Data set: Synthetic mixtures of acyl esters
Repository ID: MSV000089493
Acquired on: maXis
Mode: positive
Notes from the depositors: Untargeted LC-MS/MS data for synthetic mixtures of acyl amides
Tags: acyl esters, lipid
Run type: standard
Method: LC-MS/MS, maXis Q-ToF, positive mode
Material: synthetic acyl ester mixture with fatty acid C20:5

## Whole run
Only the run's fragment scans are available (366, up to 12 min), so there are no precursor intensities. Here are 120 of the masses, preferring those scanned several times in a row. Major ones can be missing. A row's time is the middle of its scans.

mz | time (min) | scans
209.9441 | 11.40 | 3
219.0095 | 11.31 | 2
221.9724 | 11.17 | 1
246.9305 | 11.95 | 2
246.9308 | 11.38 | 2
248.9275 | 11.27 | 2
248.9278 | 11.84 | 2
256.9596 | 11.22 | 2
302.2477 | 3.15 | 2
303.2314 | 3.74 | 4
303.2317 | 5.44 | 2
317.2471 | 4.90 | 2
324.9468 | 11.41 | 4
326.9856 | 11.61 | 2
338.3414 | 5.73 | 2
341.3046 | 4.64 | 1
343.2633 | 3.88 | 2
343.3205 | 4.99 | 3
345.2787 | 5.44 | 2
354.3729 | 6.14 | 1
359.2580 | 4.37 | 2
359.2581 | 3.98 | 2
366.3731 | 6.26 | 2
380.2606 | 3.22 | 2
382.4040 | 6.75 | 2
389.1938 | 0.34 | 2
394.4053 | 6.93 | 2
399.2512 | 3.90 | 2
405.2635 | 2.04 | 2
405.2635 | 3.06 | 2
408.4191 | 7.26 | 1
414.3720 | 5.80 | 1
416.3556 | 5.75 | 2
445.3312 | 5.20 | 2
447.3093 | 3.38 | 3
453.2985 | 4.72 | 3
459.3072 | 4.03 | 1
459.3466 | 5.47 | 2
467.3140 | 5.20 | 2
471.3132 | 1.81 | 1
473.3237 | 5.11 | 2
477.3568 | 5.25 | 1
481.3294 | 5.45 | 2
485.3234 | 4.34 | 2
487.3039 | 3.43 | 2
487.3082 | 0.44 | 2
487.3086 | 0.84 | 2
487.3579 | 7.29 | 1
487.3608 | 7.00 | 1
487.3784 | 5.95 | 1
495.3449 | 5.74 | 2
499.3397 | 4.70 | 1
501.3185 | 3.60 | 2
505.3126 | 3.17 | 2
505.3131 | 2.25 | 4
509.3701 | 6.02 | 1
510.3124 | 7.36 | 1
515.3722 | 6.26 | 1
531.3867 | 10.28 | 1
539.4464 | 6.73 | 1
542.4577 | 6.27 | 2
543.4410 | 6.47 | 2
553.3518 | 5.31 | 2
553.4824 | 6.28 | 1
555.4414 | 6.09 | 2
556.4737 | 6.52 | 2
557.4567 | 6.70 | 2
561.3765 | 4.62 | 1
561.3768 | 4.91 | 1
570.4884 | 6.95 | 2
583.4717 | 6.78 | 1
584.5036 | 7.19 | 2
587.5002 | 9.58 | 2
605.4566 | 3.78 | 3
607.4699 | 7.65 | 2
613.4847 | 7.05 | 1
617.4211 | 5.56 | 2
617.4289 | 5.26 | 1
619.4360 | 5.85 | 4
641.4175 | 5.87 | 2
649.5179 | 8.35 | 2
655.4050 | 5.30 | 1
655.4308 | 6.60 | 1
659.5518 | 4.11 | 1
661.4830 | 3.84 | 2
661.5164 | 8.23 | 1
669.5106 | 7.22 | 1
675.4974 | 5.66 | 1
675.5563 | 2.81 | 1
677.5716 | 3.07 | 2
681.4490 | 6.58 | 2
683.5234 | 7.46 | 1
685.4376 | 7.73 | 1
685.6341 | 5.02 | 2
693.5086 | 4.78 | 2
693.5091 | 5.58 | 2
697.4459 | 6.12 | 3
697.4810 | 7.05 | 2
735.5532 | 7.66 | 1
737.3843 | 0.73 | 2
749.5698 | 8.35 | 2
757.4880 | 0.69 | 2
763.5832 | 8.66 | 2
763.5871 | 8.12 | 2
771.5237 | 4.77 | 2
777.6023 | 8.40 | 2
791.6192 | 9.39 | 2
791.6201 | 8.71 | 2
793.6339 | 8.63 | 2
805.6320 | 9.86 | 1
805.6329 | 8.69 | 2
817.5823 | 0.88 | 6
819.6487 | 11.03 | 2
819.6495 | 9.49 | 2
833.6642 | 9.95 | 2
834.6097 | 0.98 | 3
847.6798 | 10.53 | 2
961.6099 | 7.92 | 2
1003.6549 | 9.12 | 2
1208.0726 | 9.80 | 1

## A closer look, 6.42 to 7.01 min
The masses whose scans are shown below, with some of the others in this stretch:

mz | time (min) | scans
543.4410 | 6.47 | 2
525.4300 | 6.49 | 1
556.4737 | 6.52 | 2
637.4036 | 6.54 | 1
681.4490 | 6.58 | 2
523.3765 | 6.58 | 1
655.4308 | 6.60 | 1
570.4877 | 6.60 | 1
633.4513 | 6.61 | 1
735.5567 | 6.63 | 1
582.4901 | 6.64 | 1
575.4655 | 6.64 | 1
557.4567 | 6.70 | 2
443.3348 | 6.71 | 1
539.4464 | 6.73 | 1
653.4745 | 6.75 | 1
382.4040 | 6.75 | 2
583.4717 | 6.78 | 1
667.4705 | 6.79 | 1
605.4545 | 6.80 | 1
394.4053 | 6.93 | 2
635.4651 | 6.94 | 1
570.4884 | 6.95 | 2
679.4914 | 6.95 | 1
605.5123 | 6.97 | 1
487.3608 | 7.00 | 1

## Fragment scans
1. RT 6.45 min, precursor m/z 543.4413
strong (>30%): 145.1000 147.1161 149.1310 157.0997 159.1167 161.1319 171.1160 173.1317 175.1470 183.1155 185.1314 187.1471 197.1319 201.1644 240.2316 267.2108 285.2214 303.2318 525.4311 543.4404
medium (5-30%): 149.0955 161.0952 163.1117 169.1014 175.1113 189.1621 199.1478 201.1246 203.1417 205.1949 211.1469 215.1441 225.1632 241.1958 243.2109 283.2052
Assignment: *OCCCCCCCCCCCCCCC(=O)O with * = one 20:5 acyl chain, C35H58O4, [M+H]+ (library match).
Peaks: 147.1161 C11H15+; 149.0955 C10H13O+; 159.1167 C12H15+; 161.0952 C11H13O+; 161.1319 C12H17+; 163.1117 C11H15O+; 171.1160 C13H15+; 173.1317 C13H17+; 175.1113 C12H15O+; 175.1470 C13H19+; 183.1155 C14H15+; 185.1314 C14H17+; 187.1471 C14H19+; 197.1319 C15H17+; 199.1478 C15H19+; 201.1644 C15H21+; 203.1417 C14H19O+; 205.1949 C15H25+; 211.1469 C16H19+; 225.1632 C17H21+; 243.2109 C18H27+; 267.2108 C20H27+; 283.2052 C20H27O+; 285.2214 C20H29O+; 303.2318 C20H31O2+; 525.4311 C35H57O3+ loss of H2O; 543.4404 C35H59O4+ precursor

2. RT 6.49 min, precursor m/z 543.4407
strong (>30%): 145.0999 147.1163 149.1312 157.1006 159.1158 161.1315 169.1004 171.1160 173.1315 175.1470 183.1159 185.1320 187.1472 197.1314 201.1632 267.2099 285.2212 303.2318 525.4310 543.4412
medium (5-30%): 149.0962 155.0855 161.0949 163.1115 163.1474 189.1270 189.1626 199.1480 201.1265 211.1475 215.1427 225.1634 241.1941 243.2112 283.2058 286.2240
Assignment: [M+H]+ of *OCCCCCCCCCCCCCCC(=O)O with * = one 20:5 acyl chain, C35H58O4; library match, given at the level the spectrum supports.
Peaks: 147.1163 C11H15+; 149.0962 C10H13O+; 149.1312 C11H17+; 155.0855 C12H11+; 159.1158 C12H15+; 161.0949 C11H13O+; 161.1315 C12H17+; 163.1115 C11H15O+; 163.1474 C12H19+; 171.1160 C13H15+; 173.1315 C13H17+; 175.1470 C13H19+; 183.1159 C14H15+; 185.1320 C14H17+; 187.1472 C14H19+; 189.1270 C13H17O+; 189.1626 C14H21+; 197.1314 C15H17+; 199.1480 C15H19+; 201.1265 C14H17O+; 201.1632 C15H21+; 211.1475 C16H19+; 215.1427 C15H19O+; 225.1634 C17H21+; 241.1941 C18H25+; 243.2112 C18H27+; 267.2099 C20H27+; 283.2058 C20H27O+; 285.2212 C20H29O+; 303.2318 C20H31O2+; 525.4310 C35H57O3+ loss of H2O; 543.4412 C35H59O4+ precursor

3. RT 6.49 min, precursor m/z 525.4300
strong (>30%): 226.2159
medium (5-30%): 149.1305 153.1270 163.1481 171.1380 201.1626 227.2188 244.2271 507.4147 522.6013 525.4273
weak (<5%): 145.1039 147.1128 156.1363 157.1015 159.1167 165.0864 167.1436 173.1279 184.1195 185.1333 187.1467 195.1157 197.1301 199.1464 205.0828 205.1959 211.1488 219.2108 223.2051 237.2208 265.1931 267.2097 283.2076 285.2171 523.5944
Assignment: Ion formula C35H57O3+; adduct and structure open. Another ion of the same compound would help confirm this. Some main peaks are unassigned, so the spectrum may be mixed.

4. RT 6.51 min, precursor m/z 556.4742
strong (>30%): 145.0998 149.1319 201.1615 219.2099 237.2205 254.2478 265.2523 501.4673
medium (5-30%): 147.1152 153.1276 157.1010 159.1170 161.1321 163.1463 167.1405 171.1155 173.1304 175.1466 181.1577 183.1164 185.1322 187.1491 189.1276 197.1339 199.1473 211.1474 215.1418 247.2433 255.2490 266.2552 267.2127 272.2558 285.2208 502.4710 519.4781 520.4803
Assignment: Ranked ion formulas (unconfirmed): C36H62NO3+, score 0.52. Assuming C36H62NO3+: fragment formulas: 501.4673 C34H61O2+, 285.2208 C20H29O+, 265.2523 C18H33O+, 254.2478 C16H32NO+, 237.2205 C16H29O+, 219.2099 C16H27+, 215.1418 C15H19O+, 211.1474 C16H19+, 199.1473 C15H19+, 189.1276 C13H17O+, 185.1322 C14H17+, 183.1164 C14H15+, 181.1577 C12H21O+, 171.1155 C13H15+, 161.1321 C12H17+, 159.1170 C12H15+, 153.1276 C10H17O+, 149.1319 C11H17+.

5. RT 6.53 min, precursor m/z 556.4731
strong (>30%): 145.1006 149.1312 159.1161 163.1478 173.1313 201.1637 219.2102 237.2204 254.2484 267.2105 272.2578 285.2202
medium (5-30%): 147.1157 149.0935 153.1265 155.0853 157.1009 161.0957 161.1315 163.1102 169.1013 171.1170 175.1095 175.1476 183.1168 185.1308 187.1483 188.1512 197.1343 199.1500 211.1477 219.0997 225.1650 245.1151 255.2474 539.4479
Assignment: Ranked ion formulas (unconfirmed): C36H62NO3+, score 0.85. Assuming C36H62NO3+: assigned product ions: 285.2202 C20H29O+, 272.2578 C16H34NO2+, 267.2105 C20H27+, 254.2484 C16H32NO+, 237.2204 C16H29O+, 219.2102 C16H27+, 211.1477 C16H19+, 201.1637 C15H21+, 187.1483 C14H19+, 183.1168 C14H15+, 175.1476 C13H19+, 173.1313 C13H17+, 171.1170 C13H15+, 163.1478 C12H19+, 161.1315 C12H17+, 161.0957 C11H13O+, 159.1161 C12H15+, 155.0853 C12H11+, 153.1265 C10H17O+, 147.1157 C11H15+.

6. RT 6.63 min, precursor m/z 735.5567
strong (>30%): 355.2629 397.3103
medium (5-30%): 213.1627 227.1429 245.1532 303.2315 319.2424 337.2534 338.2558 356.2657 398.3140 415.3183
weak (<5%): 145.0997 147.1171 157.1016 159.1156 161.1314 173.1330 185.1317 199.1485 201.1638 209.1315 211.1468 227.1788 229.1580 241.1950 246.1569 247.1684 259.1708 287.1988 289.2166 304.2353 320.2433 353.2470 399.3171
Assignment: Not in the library, but it fragments like *OC1CCC2(C)C(C1)CC(O)C1C2CC(O)C2(C)C(C(C)CCC(=O)O)CCC12 with * = one 20:5 acyl chain offset by +42.0470 = +C3H6. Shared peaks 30, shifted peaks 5. Formula C47H74O6, [M+H]+. Most simply C3H6 more (longer chain), position undetermined. The scaffold is a hypothesis.
Peaks: 147.1171 C11H15+; 159.1156 C12H15+; 161.1314 C12H17+; 173.1330 C13H17+; 185.1317 C14H17+; 199.1485 C15H19+; 201.1638 C15H21+; 209.1315 C16H17+; 211.1468 C16H19+; 213.1627 C16H21+; 227.1429 C16H19O+; 227.1788 C17H23+; 241.1950 C18H25+; 245.1532 C16H21O2+; 247.1684 C16H23O2+; 287.1988 C19H27O2+; 289.2166 C19H29O2+; 303.2315 C20H31O2+; 319.2424 C24H31+; 337.2534 C24H33O+; 353.2470 C24H33O2+; 355.2629 C24H35O2+; 397.3103 C27H41O2+; 415.3183 C27H43O3+

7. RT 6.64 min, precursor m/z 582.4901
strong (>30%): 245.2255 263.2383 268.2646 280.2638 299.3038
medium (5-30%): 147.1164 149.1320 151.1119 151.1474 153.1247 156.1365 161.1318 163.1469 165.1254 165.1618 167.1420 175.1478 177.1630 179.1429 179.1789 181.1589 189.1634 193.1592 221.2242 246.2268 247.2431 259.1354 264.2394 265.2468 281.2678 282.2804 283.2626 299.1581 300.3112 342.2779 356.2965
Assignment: Fragments with one fitting formula: 161.1318 C12H17+, 151.1474 C11H19+, 151.1119 C10H15O+, 149.1320 C11H17+, 147.1164 C11H15+.

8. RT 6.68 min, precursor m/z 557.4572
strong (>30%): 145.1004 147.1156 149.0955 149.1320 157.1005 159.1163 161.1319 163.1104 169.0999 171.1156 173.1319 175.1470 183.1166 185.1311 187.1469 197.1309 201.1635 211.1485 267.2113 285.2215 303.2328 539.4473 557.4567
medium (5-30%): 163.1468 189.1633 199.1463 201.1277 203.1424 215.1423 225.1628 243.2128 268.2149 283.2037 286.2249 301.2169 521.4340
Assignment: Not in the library, but it fragments like *OCCCCCCCCCCCCCCC(=O)O with * = one 20:5 acyl chain offset by +14.0157 = +CH2. 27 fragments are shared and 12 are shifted. Formula C36H60O4, [M+H]+. Probably one more CH2 (methylated form or homolog); the site is not known. The link is tentative.
Peaks: 147.1156 C11H15+; 149.0955 C10H13O+; 149.1320 C11H17+; 159.1163 C12H15+; 161.1319 C12H17+; 171.1156 C13H15+; 173.1319 C13H17+; 175.1470 C13H19+; 183.1166 C14H15+; 185.1311 C14H17+; 187.1469 C14H19+; 189.1633 C14H21+; 201.1277 C14H17O+; 201.1635 C15H21+; 203.1424 C14H19O+; 211.1485 C16H19+; 215.1423 C15H19O+; 225.1628 C17H21+; 267.2113 C20H27+; 285.2215 C20H29O+; 539.4473 C36H59O3+ loss of H2O; 557.4567 C36H61O4+ precursor

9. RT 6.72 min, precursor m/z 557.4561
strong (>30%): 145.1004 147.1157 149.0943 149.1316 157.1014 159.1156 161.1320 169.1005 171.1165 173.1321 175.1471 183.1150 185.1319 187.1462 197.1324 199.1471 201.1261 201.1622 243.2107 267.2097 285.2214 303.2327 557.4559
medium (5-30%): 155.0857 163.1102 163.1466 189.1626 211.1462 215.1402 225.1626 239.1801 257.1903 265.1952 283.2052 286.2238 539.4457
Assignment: Ion formula C36H61O4+; adduct and structure open. Likely class: Fatty Acyls.
Peaks: 147.1157 C11H15+; 149.1316 C11H17+; 155.0857 C12H11+; 159.1156 C12H15+; 161.1320 C12H17+; 171.1165 C13H15+; 173.1321 C13H17+; 175.1471 C13H19+; 185.1319 C14H17+; 189.1626 C14H21+; 197.1324 C15H17+; 199.1471 C15H19+; 201.1261 C14H17O+; 225.1626 C17H21+; 239.1801 C18H23+; 243.2107 C18H27+; 257.1903 C18H25O+; 265.1952 C20H25+; 267.2097 C20H27+; 283.2052 C20H27O+; 285.2214 C20H29O+; 303.2327 C20H31O2+; 539.4457 C36H59O3+ loss of H2O; 557.4559 C36H61O4+ precursor

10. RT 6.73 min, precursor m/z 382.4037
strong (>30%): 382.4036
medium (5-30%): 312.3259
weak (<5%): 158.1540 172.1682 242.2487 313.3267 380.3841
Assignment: Likely amylamine-C20:0, CCCCCCCCCCCCCCCCCCCC(=O)NCCCCC or a close isomer (C25H51NO, [M+H]+). Likely class: Fatty Acyls.
Candidates for C25H51NO [M+H]+, with the chance of each: amylamine-C20:0, CCCCCCCCCCCCCCCCCCCC(=O)NCCCCC (0.23); CCCCCCCCCCCCCCCCCCCC(=O)NCC(C)CC (in silico) (0.05); CCCCCCCCCCCCCCCCCCCC(=O)NCCC(C)C (in silico) (0.03); other (0.69)
Peaks: 158.1540 C9H20NO+; 312.3259 C20H42NO+ loss of C5H10; 382.4036 C25H52NO+ precursor

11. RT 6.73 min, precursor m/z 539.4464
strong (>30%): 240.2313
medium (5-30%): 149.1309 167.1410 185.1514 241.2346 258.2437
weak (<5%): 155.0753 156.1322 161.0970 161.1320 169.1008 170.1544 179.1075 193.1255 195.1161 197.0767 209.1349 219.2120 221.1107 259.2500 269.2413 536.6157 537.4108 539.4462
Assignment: Ion formula C36H59O3+; adduct and structure open. Another ion of the same compound would help confirm this. Some main peaks are unassigned, so the spectrum may be mixed.

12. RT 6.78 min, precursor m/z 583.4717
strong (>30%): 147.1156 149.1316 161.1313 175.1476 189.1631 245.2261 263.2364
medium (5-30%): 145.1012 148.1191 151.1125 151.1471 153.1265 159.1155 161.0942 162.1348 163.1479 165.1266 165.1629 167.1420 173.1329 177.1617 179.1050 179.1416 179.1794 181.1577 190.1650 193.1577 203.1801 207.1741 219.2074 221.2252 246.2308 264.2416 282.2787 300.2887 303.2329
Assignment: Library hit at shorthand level: *OC(CC=CCCCCCCCC(=O)O)CCCCCC with * = one 20:5 acyl chain | C38H62O4 | [M+H]+. Double-bond position and branching are not determined.
Peaks: 147.1156 C11H15+; 149.1316 C11H17+; 151.1471 C11H19+; 153.1265 C10H17O+; 161.1313 C12H17+; 163.1479 C12H19+; 165.1266 C11H17O+; 165.1629 C12H21+; 167.1420 C11H19O+; 173.1329 C13H17+; 175.1476 C13H19+; 179.1794 C13H23+; 181.1577 C12H21O+; 189.1631 C14H21+; 193.1577 C13H21O+; 207.1741 C14H23O+; 221.2252 C16H29+; 245.2261 C18H29+; 263.2364 C18H31O+

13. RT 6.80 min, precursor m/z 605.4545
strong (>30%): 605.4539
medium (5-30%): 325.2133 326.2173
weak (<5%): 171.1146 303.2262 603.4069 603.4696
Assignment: Elutes with scan 12, and the two masses fit one molecule, C38H62O4, as [M+H]+ there and [M+Na]+ here. Likely CCC=CCC=CCC=CCC=CCC=CCCCC(=O)OC(CC=CCCCCCCCC(=O)O)CCCCCC or a close isomer (C38H62O4, [M+Na]+). Likely class: Fatty Acyls. Another ion of the same compound would help confirm this.
Peaks: 325.2133 C20H30NaO2+; 605.4539 C38H62NaO4+ precursor

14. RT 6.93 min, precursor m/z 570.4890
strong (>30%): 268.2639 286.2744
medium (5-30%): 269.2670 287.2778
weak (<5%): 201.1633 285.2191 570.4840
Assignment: C37H64NO3+; most likely C37H65NO4 as [M+H-H2O]+. No structure assigned.
Peaks: 268.2639 C17H34NO+; 286.2744 C17H36NO2+; 570.4840 C37H64NO3+ precursor

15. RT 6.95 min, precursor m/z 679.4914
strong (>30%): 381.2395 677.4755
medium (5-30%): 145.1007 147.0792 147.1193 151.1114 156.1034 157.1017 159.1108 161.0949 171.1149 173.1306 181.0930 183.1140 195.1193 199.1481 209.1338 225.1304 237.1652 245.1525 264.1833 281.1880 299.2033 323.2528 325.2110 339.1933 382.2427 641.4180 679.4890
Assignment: Ion formula probably C41H68NaO6+.
Peaks: 147.0792 C10H11O+; 151.1114 C10H15O+; 161.0949 C11H13O+; 199.1481 C15H19+; 245.1525 C16H21O2+; 281.1880 C18H26NaO+; 381.2395 C23H34NaO3+; 679.4890 C41H68NaO6+ precursor

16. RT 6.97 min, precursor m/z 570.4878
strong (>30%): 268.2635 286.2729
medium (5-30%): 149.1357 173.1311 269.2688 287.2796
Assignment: C37H64NO3+; most likely C37H65NO4 as [M+H-H2O]+. No structure assigned.
Peaks: 268.2635 C17H34NO+; 286.2729 C17H36NO2+

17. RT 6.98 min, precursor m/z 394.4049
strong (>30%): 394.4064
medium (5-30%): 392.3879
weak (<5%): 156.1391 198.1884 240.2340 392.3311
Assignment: Ranked ion formulas (unconfirmed): C26H52NO+, score 0.24.

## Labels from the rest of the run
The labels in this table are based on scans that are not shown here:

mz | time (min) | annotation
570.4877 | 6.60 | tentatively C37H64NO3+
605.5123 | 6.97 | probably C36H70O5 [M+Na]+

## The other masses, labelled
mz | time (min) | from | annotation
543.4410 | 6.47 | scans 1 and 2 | probably C35H58O4 [M+H]+
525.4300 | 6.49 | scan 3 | probably C35H57O3+ (the spectrum may be mixed)
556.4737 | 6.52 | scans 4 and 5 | unknown
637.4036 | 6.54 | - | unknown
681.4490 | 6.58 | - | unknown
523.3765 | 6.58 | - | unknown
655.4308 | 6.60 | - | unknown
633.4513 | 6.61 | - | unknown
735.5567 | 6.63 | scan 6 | probably C47H74O6 [M+H]+
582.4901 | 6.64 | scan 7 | unknown
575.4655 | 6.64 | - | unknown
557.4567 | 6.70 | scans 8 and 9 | probably C36H60O4 [M+H]+
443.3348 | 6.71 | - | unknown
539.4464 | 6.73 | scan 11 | probably C36H59O3+ (the spectrum may be mixed)
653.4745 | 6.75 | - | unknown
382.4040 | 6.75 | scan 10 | likely amylamine-C20:0 or an isomer, C25H51NO [M+H]+
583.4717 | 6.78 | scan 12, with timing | probably [M+H]+ of the molecule that gives 605.4545 (C38H62O4)
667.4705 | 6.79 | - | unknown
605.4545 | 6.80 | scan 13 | likely CCC=CCC=CCC=CCC=CCC=CCCCC(=O)OC(CC=CCCCCCCCC(=O)O)CCCCCC or an isomer, C38H62O4 [M+Na]+
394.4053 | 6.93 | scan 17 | unknown
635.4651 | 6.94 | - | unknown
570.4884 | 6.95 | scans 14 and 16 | probably C37H65NO4 [M+H-H2O]+
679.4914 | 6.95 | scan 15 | tentatively C41H68NaO6+
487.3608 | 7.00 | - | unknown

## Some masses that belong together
- At 6.80 min, 2 masses probably come from one molecule, likely CCC=CCC=CCC=CCC=CCC=CCCCC(=O)OC(CC=CCCCCCCCC(=O)O)CCCCCC or an isomer (C38H62O4): 605.4545 [M+Na]+ and 583.4717 [M+H]+.